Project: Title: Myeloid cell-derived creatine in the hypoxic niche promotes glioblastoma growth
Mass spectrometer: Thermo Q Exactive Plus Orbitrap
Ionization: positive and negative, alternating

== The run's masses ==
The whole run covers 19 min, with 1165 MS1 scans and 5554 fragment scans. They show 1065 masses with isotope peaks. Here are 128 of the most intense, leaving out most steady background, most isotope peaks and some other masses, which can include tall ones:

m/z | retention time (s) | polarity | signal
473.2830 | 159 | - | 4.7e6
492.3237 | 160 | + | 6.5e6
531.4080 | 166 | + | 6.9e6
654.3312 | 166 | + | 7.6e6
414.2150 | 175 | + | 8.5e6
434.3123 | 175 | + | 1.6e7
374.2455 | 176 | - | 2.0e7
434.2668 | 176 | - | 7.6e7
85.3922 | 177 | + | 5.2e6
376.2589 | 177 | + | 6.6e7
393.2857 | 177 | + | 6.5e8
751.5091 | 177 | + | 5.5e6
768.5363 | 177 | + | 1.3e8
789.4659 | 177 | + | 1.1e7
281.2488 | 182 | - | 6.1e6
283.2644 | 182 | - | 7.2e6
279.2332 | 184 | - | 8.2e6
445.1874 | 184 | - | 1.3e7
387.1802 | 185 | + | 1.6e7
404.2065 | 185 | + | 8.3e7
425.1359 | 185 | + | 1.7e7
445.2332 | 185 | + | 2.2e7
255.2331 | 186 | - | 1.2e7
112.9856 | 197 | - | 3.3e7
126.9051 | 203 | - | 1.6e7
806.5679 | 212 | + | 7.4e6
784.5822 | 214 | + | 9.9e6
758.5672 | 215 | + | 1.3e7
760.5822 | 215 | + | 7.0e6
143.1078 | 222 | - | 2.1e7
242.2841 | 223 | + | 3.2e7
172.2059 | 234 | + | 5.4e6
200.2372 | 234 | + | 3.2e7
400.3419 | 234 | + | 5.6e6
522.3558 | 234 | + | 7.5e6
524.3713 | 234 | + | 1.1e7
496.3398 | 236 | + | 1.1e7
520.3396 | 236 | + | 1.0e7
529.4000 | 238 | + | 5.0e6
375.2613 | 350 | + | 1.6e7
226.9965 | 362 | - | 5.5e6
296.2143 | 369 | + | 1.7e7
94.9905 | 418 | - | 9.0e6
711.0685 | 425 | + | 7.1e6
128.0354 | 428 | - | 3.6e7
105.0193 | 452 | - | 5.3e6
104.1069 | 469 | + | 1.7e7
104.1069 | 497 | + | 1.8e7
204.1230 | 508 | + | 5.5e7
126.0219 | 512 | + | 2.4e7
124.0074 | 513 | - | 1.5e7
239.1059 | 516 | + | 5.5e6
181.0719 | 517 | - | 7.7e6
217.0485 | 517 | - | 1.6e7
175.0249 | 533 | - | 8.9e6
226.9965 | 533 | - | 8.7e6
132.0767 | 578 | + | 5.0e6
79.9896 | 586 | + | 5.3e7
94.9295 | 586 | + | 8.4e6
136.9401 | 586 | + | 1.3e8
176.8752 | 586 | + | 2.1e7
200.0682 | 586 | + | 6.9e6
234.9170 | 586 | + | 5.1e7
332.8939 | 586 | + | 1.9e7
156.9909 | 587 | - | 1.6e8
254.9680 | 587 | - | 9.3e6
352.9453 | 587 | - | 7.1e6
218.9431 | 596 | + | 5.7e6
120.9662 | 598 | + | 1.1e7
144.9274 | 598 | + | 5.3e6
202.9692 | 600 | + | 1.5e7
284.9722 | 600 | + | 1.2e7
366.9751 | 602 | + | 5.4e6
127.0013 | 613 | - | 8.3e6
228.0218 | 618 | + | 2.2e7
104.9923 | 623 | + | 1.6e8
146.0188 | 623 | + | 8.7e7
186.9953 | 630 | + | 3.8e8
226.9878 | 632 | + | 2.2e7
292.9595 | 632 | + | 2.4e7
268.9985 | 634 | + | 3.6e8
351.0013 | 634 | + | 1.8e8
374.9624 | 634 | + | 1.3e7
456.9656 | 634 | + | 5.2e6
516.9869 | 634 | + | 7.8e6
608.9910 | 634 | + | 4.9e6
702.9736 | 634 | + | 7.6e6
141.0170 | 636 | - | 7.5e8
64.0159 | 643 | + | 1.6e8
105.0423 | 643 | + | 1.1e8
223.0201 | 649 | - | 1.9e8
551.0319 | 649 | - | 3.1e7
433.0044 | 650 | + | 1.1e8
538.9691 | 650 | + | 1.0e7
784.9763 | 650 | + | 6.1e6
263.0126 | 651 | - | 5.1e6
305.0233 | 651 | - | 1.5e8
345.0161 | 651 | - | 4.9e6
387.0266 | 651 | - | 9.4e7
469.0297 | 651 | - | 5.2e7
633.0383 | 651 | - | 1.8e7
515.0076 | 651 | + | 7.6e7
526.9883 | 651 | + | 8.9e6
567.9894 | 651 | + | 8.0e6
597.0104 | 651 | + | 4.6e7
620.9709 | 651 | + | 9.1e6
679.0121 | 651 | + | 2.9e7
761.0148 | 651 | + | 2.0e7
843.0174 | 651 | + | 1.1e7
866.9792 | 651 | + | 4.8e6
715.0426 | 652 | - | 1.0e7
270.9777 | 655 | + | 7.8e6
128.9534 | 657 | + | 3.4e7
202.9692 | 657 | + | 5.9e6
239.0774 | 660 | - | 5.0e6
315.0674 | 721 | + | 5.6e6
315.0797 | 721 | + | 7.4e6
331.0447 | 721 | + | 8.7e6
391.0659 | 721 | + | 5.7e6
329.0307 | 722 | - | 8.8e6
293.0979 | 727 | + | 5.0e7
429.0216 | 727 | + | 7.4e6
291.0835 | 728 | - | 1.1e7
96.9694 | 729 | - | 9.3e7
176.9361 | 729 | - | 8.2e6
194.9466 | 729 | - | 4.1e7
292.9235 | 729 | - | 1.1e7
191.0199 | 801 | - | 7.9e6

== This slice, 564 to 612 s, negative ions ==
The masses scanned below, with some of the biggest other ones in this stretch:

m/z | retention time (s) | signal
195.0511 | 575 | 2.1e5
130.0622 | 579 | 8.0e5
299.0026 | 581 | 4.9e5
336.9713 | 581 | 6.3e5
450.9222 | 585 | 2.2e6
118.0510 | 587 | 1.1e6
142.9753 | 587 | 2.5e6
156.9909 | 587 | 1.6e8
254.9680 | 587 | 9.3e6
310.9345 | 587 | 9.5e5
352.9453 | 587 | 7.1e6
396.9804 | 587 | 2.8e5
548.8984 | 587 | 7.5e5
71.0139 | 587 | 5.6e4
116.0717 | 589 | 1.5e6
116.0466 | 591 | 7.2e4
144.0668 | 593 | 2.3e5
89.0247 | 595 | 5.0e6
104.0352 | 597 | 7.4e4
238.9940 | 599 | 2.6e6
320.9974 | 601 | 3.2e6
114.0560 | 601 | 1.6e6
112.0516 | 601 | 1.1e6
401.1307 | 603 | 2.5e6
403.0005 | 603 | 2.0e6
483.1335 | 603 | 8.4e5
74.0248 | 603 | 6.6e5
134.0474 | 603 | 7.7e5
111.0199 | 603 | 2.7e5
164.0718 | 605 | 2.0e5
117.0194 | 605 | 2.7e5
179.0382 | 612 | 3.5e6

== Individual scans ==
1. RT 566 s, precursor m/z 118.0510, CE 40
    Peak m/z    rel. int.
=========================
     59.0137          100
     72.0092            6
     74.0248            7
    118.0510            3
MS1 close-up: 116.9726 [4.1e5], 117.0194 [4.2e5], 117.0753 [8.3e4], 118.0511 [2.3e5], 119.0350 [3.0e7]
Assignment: C4H8NO3-; most likely C4H9NO3 as [M-H]-. No structure assigned. (p = 0.95). Class: Carboxylic acids and derivatives.
Chance of each structure for C4H9NO3 [M-H]-:
- threonine, CC(O)C(N)C(=O)O: 0.44
- N-hydroxy-N-(2-hydroxyethyl)acetamide, CC(=O)N(O)CCO: 0.09
- .gamma.-Amino-.beta.-hydroxybutyric acid, NCC(O)CC(=O)O: 0.08
- N-ethoxy-N-hydroxyacetamide, CCON(O)C(C)=O: 0.08
- N-hydroxy-N-(1-hydroxyethyl)acetamide, CC(=O)N(O)C(C)O: 0.05
- something else: 0.26
Peaks:
- 118.0510 precursor
- 74.0248 C2H4NO2- loss of C2H4O
- 72.0092 C2H2NO2- loss of C2H6O
- 59.0137 C2H3O2- loss of C2H5NO

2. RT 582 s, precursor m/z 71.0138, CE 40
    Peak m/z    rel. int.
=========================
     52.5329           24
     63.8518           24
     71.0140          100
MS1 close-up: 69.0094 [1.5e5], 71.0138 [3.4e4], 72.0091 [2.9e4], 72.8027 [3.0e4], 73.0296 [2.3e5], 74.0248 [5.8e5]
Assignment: Ion formula C3H3O2-; adduct and structure open. This ion alone may not settle the call.

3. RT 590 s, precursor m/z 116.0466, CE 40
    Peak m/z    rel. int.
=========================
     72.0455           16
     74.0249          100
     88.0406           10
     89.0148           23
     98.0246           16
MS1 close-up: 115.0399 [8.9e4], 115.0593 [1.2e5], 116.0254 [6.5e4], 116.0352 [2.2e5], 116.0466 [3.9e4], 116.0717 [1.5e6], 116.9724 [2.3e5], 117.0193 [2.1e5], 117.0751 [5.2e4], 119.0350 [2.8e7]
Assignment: C3H6N3O2-; most likely C3H7N3O2 as [M-H]-. No structure assigned. (p = 0.97). Class: Carboxylic acids and derivatives.
Peaks:
- 74.0249 C2H4NO2- loss of CH2N2

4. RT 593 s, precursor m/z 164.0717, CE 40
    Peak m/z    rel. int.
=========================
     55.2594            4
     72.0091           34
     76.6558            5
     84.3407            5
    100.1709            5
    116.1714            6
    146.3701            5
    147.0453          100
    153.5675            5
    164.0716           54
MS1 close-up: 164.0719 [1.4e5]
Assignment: [M-H]- of C9H11NO2; best candidate, uncertain: Phenylalanine, NC(Cc1ccccc1)C(=O)O. (p = 0.66). Class: Carboxylic acids and derivatives.
Chance of each structure for C9H11NO2 [M-H]-:
- Phenylalanine, NC(Cc1ccccc1)C(=O)O: 0.66
- something else: 0.34
Peaks:
- 164.0716 precursor
- 147.0453 C9H7O2- loss of NH3
- 72.0091 C2H2NO2- loss of C7H8

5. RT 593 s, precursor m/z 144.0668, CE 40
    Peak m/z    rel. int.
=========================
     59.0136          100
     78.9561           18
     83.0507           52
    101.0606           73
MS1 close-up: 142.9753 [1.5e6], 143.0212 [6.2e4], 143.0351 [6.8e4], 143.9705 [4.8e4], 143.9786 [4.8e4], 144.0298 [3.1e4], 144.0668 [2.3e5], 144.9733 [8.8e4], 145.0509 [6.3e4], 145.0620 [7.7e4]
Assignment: Ion formula C6H10NO3-; adduct and structure open. (p = 0.95).
Peaks:
- 101.0606 C5H9O2- loss of HNCO
- 83.0507 C5H7O- loss of CH3NO2
- 59.0136 C2H3O2- loss of C4H7NO

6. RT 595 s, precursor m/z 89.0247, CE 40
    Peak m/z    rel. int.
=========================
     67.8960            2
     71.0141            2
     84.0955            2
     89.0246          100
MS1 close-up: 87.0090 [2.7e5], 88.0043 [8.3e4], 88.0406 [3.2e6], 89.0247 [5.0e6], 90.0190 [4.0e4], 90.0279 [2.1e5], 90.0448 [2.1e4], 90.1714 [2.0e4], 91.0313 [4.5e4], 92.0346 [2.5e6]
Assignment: Ion formula probably C3H5O3-.

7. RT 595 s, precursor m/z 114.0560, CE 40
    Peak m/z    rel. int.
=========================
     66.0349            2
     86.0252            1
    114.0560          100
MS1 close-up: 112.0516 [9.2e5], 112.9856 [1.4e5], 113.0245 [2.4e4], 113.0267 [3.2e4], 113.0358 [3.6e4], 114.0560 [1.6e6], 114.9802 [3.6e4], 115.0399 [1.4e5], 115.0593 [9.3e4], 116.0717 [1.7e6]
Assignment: [M-H]- of C5H9NO2: Proline, O=C(O)C1CCCN1, or an isomer much like it. (p = 0.95). Class: Carboxylic acids and derivatives.
Chance of each structure for C5H9NO2 [M-H]-:
- Proline, O=C(O)C1CCCN1: 0.48
- something else: 0.52
Peaks:
- 114.0560 precursor
- 86.0252 C3H4NO2- loss of C2H4
- 66.0349 C4H4N- loss of CH4O2

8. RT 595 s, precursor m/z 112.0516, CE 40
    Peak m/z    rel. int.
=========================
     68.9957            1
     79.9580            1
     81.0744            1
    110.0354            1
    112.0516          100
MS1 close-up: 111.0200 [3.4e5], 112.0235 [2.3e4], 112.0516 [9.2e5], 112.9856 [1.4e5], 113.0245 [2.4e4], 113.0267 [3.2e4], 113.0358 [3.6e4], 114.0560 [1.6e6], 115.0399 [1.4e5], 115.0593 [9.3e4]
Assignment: C4H6N3O-; most likely C4H7N3O as [M-H]-. No structure assigned.

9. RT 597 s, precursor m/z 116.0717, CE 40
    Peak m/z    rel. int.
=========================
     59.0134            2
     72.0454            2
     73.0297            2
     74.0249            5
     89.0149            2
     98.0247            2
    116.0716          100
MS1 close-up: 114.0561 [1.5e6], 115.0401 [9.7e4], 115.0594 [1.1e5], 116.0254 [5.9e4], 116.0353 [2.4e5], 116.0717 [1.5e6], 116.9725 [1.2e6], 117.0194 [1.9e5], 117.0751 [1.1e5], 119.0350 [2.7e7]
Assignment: Ion formula C5H10NO2-; adduct and structure open. (p = 1.00).
Peaks:
- 116.0716 precursor
- 74.0249 C2H4NO2- loss of C3H6
- 73.0297 C3H5O2- loss of C2H5N
- 72.0454 C3H6NO- loss of C2H4O
- 59.0134 C2H3O2- loss of C3H7N

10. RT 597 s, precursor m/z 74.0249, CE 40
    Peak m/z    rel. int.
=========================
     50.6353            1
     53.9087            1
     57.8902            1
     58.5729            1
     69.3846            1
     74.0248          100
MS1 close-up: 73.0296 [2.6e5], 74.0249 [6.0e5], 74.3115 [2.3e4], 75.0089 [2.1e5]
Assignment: Ion formula C2H4NO2-; adduct and structure open. Possibly formed in the source.

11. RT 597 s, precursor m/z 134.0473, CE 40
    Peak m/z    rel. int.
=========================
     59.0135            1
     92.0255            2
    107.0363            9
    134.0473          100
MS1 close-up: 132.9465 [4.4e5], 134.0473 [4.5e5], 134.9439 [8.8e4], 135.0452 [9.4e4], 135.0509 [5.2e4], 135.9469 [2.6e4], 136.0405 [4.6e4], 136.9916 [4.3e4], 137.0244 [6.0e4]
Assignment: Ion formula C5H4N5-; adduct and structure open. (p = 1.00).
Peaks:
- 134.0473 precursor
- 107.0363 C4H3N4- loss of HCN
- 92.0255 C4H2N3- loss of CH2N2

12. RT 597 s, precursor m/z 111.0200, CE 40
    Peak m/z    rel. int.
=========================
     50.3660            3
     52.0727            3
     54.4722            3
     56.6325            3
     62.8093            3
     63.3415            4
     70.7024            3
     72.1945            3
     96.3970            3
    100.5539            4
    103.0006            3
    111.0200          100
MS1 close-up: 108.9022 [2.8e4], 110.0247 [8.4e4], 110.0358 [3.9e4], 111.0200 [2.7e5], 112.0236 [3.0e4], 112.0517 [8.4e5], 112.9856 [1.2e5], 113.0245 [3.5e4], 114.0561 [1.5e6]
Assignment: Ion formula probably C4H3N2O2-. A better scan would help confirm this.

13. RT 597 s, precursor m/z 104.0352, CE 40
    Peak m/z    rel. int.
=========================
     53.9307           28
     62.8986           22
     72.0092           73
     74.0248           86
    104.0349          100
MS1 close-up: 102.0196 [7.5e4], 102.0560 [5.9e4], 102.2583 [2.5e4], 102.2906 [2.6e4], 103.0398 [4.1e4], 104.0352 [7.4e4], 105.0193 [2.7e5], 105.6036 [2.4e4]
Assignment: [M-H]- of C3H7NO3; best candidate, uncertain: SERINE, NC(CO)C(=O)O. (p = 0.64).
Chance of each structure for C3H7NO3 [M-H]-:
- SERINE, NC(CO)C(=O)O: 0.64
- 2,3-dihydroxypropanamide, NC(=O)C(O)CO: 0.06
- something else: 0.30
Peaks:
- 104.0349 precursor
- 74.0248 C2H4NO2- loss of CH2O
- 72.0092 C2H2NO2- loss of CH4O

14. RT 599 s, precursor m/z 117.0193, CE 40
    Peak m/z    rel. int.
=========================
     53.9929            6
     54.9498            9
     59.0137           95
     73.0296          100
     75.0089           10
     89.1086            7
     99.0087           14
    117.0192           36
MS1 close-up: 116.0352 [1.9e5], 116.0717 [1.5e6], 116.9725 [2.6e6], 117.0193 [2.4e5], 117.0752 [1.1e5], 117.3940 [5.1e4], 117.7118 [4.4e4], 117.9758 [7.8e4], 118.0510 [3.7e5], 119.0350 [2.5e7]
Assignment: Ion formula C4H5O4-; adduct and structure open. (p = 1.00).
Peaks:
- 117.0192 precursor
- 99.0087 C4H3O3- loss of H2O
- 75.0089 C2H3O3- loss of C2H2O
- 73.0296 C3H5O2- loss of CO2
- 59.0137 C2H3O2- loss of C2H2O2

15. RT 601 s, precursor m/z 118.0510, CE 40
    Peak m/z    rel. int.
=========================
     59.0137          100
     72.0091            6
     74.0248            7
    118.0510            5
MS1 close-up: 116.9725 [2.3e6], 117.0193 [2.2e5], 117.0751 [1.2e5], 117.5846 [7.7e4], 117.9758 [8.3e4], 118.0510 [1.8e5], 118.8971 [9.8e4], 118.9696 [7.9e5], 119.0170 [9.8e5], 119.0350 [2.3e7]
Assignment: C4H8NO3-; most likely C4H9NO3 as [M-H]-. No structure assigned. (p = 0.95).
Chance of each structure for C4H9NO3 [M-H]-:
- threonine, CC(O)C(N)C(=O)O: 0.44
- N-hydroxy-N-(2-hydroxyethyl)acetamide, CC(=O)N(O)CCO: 0.09
- .gamma.-Amino-.beta.-hydroxybutyric acid, NCC(O)CC(=O)O: 0.08
- N-ethoxy-N-hydroxyacetamide, CCON(O)C(C)=O: 0.08
- N-hydroxy-N-(1-hydroxyethyl)acetamide, CC(=O)N(O)C(C)O: 0.05
- something else: 0.26
Peaks:
- 118.0510 precursor
- 74.0248 C2H4NO2- loss of C2H4O
- 72.0091 C2H2NO2- loss of C2H6O
- 59.0137 C2H3O2- loss of C2H5NO

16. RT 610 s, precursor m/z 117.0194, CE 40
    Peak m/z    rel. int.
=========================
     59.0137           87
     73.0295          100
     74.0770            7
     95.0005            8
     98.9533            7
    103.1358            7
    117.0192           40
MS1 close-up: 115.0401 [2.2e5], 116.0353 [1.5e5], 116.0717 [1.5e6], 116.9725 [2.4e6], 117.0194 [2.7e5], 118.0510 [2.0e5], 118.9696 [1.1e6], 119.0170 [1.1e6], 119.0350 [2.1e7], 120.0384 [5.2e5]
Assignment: Ion formula C4H5O4-; adduct and structure open. (p = 1.00).
Peaks:
- 117.0192 precursor
- 73.0295 C3H5O2- loss of CO2
- 59.0137 C2H3O2- loss of C2H2O2

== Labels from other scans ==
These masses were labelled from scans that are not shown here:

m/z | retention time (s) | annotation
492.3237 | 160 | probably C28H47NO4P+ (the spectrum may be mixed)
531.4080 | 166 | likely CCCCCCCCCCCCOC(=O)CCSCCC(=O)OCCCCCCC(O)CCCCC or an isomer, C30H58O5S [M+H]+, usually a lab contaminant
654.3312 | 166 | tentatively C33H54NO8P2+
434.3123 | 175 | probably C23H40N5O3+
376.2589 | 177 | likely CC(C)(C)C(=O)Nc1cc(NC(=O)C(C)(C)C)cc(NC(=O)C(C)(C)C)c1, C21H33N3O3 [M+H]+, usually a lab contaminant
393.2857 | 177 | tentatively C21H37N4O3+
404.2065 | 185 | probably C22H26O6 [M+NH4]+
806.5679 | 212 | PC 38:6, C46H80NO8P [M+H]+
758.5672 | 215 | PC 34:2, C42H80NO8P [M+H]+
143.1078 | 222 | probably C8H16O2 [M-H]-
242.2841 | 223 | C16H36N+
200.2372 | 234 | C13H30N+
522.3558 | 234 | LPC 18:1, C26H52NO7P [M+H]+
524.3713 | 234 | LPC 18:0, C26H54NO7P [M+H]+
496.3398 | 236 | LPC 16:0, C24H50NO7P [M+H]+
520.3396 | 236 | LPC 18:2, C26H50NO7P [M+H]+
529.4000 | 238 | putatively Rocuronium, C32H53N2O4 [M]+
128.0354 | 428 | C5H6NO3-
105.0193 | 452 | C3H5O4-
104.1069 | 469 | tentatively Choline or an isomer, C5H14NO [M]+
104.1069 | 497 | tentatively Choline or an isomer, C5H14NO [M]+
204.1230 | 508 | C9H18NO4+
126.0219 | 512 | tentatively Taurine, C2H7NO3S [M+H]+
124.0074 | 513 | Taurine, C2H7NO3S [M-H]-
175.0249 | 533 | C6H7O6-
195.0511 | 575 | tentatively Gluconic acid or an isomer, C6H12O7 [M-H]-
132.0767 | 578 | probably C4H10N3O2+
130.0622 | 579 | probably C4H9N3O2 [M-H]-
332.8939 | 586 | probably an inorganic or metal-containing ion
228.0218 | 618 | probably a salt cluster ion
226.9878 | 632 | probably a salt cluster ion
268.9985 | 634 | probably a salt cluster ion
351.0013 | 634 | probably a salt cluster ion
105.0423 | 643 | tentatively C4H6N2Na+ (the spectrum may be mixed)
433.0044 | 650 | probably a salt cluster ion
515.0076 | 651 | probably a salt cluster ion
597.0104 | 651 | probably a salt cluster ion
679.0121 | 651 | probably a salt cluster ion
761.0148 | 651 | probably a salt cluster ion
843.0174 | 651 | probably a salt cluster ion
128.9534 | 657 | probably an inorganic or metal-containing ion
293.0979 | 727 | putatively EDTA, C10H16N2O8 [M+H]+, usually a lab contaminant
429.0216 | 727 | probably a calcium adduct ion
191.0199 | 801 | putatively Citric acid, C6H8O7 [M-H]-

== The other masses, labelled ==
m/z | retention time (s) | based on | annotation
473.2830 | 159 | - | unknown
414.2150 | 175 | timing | probably [M+K]+ of the molecule that gives 376.2589 (C21H33N3O3), usually a lab contaminant
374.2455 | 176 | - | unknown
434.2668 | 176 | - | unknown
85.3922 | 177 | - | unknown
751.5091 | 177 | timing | probably [2M+H]+ of the molecule that gives 376.2589 (C21H33N3O3), usually a lab contaminant
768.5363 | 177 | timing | probably [2M+NH4]+ of the molecule that gives 376.2589 (C21H33N3O3), usually a lab contaminant
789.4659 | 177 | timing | probably [2M+K]+ of the molecule that gives 376.2589 (C21H33N3O3), usually a lab contaminant
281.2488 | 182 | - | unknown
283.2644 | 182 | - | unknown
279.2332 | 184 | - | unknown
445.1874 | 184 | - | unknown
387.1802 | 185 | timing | probably [M+H]+ of the molecule that gives 404.2065 (C22H26O6)
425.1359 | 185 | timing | probably [M+K]+ of the molecule that gives 404.2065 (C22H26O6)
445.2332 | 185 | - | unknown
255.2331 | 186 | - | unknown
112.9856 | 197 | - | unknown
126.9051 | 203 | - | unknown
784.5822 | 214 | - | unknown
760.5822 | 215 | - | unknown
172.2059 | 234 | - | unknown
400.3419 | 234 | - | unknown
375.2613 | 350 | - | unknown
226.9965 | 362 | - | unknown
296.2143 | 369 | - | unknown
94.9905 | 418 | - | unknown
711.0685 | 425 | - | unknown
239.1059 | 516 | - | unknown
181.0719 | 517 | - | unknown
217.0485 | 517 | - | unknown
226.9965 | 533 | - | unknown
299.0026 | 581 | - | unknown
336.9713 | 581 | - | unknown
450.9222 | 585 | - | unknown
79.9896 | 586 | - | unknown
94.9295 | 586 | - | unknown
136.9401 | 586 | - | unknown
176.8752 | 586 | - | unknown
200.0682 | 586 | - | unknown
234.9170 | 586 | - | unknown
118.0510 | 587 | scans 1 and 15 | probably C4H9NO3 [M-H]-
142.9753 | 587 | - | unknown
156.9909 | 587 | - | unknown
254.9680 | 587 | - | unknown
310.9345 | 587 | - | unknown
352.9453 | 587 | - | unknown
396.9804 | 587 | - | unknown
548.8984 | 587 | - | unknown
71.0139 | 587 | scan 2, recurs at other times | probably C3H3O2- (perhaps background, or a peak's tail)
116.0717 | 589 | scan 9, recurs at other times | C5H10NO2- (perhaps background, or a peak's tail)
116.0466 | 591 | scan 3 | probably C3H7N3O2 [M-H]-
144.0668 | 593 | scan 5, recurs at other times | C6H10NO3- (perhaps background, or a peak's tail)
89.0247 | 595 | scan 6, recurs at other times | tentatively C3H5O3- (perhaps background, or a peak's tail)
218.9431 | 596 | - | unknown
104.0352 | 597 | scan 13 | tentatively SERINE, C3H7NO3 [M-H]-
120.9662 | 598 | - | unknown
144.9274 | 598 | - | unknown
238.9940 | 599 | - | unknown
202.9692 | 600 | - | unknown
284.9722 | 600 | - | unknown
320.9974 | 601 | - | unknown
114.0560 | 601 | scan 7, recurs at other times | Proline or an isomer, C5H9NO2 [M-H]- (perhaps background, or a peak's tail)
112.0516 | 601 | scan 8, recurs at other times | probably C4H7N3O [M-H]- (perhaps background, or a peak's tail)
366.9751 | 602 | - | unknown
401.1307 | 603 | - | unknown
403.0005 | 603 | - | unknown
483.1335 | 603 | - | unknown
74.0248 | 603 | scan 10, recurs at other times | probably C2H4NO2- (perhaps background, or a peak's tail)
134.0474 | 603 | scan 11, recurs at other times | C5H4N5- (perhaps background, or a peak's tail)
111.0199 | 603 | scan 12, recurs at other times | tentatively C4H3N2O2- (perhaps background, or a peak's tail)
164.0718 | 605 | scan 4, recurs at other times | tentatively Phenylalanine, C9H11NO2 [M-H]- (perhaps background, or a peak's tail)
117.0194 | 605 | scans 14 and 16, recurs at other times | C4H5O4- (perhaps background, or a peak's tail)
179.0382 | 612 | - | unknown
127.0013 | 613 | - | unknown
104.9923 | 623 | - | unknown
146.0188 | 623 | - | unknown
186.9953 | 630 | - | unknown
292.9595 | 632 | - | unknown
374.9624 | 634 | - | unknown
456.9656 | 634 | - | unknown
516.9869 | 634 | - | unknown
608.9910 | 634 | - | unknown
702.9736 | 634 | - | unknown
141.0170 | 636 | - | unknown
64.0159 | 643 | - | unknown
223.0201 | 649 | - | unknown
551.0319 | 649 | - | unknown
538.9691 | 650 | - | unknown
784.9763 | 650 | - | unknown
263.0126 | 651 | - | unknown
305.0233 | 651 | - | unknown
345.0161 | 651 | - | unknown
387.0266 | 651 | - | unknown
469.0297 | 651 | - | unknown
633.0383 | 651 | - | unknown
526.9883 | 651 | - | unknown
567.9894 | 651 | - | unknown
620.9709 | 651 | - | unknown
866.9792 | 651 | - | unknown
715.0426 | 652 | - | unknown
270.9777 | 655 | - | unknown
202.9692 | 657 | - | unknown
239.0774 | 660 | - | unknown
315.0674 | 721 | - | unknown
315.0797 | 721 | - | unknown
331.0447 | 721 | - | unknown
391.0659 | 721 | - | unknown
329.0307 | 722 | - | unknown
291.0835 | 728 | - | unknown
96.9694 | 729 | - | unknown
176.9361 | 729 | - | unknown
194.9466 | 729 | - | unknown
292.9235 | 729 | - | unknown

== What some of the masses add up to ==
- At 177 s, 5 masses probably come from one molecule, likely CC(C)(C)C(=O)Nc1cc(NC(=O)C(C)(C)C)cc(NC(=O)C(C)(C)C)c1 (C21H33N3O3), usually a lab contaminant: 376.2589 [M+H]+, 414.2150 [M+K]+, 751.5091 [2M+H]+, 768.5363 [2M+NH4]+ and 789.4659 [2M+K]+.
- At 185 s, 3 masses probably come from one molecule, C22H26O6: 404.2065 [M+NH4]+, 387.1802 [M+H]+ and 425.1359 [M+K]+.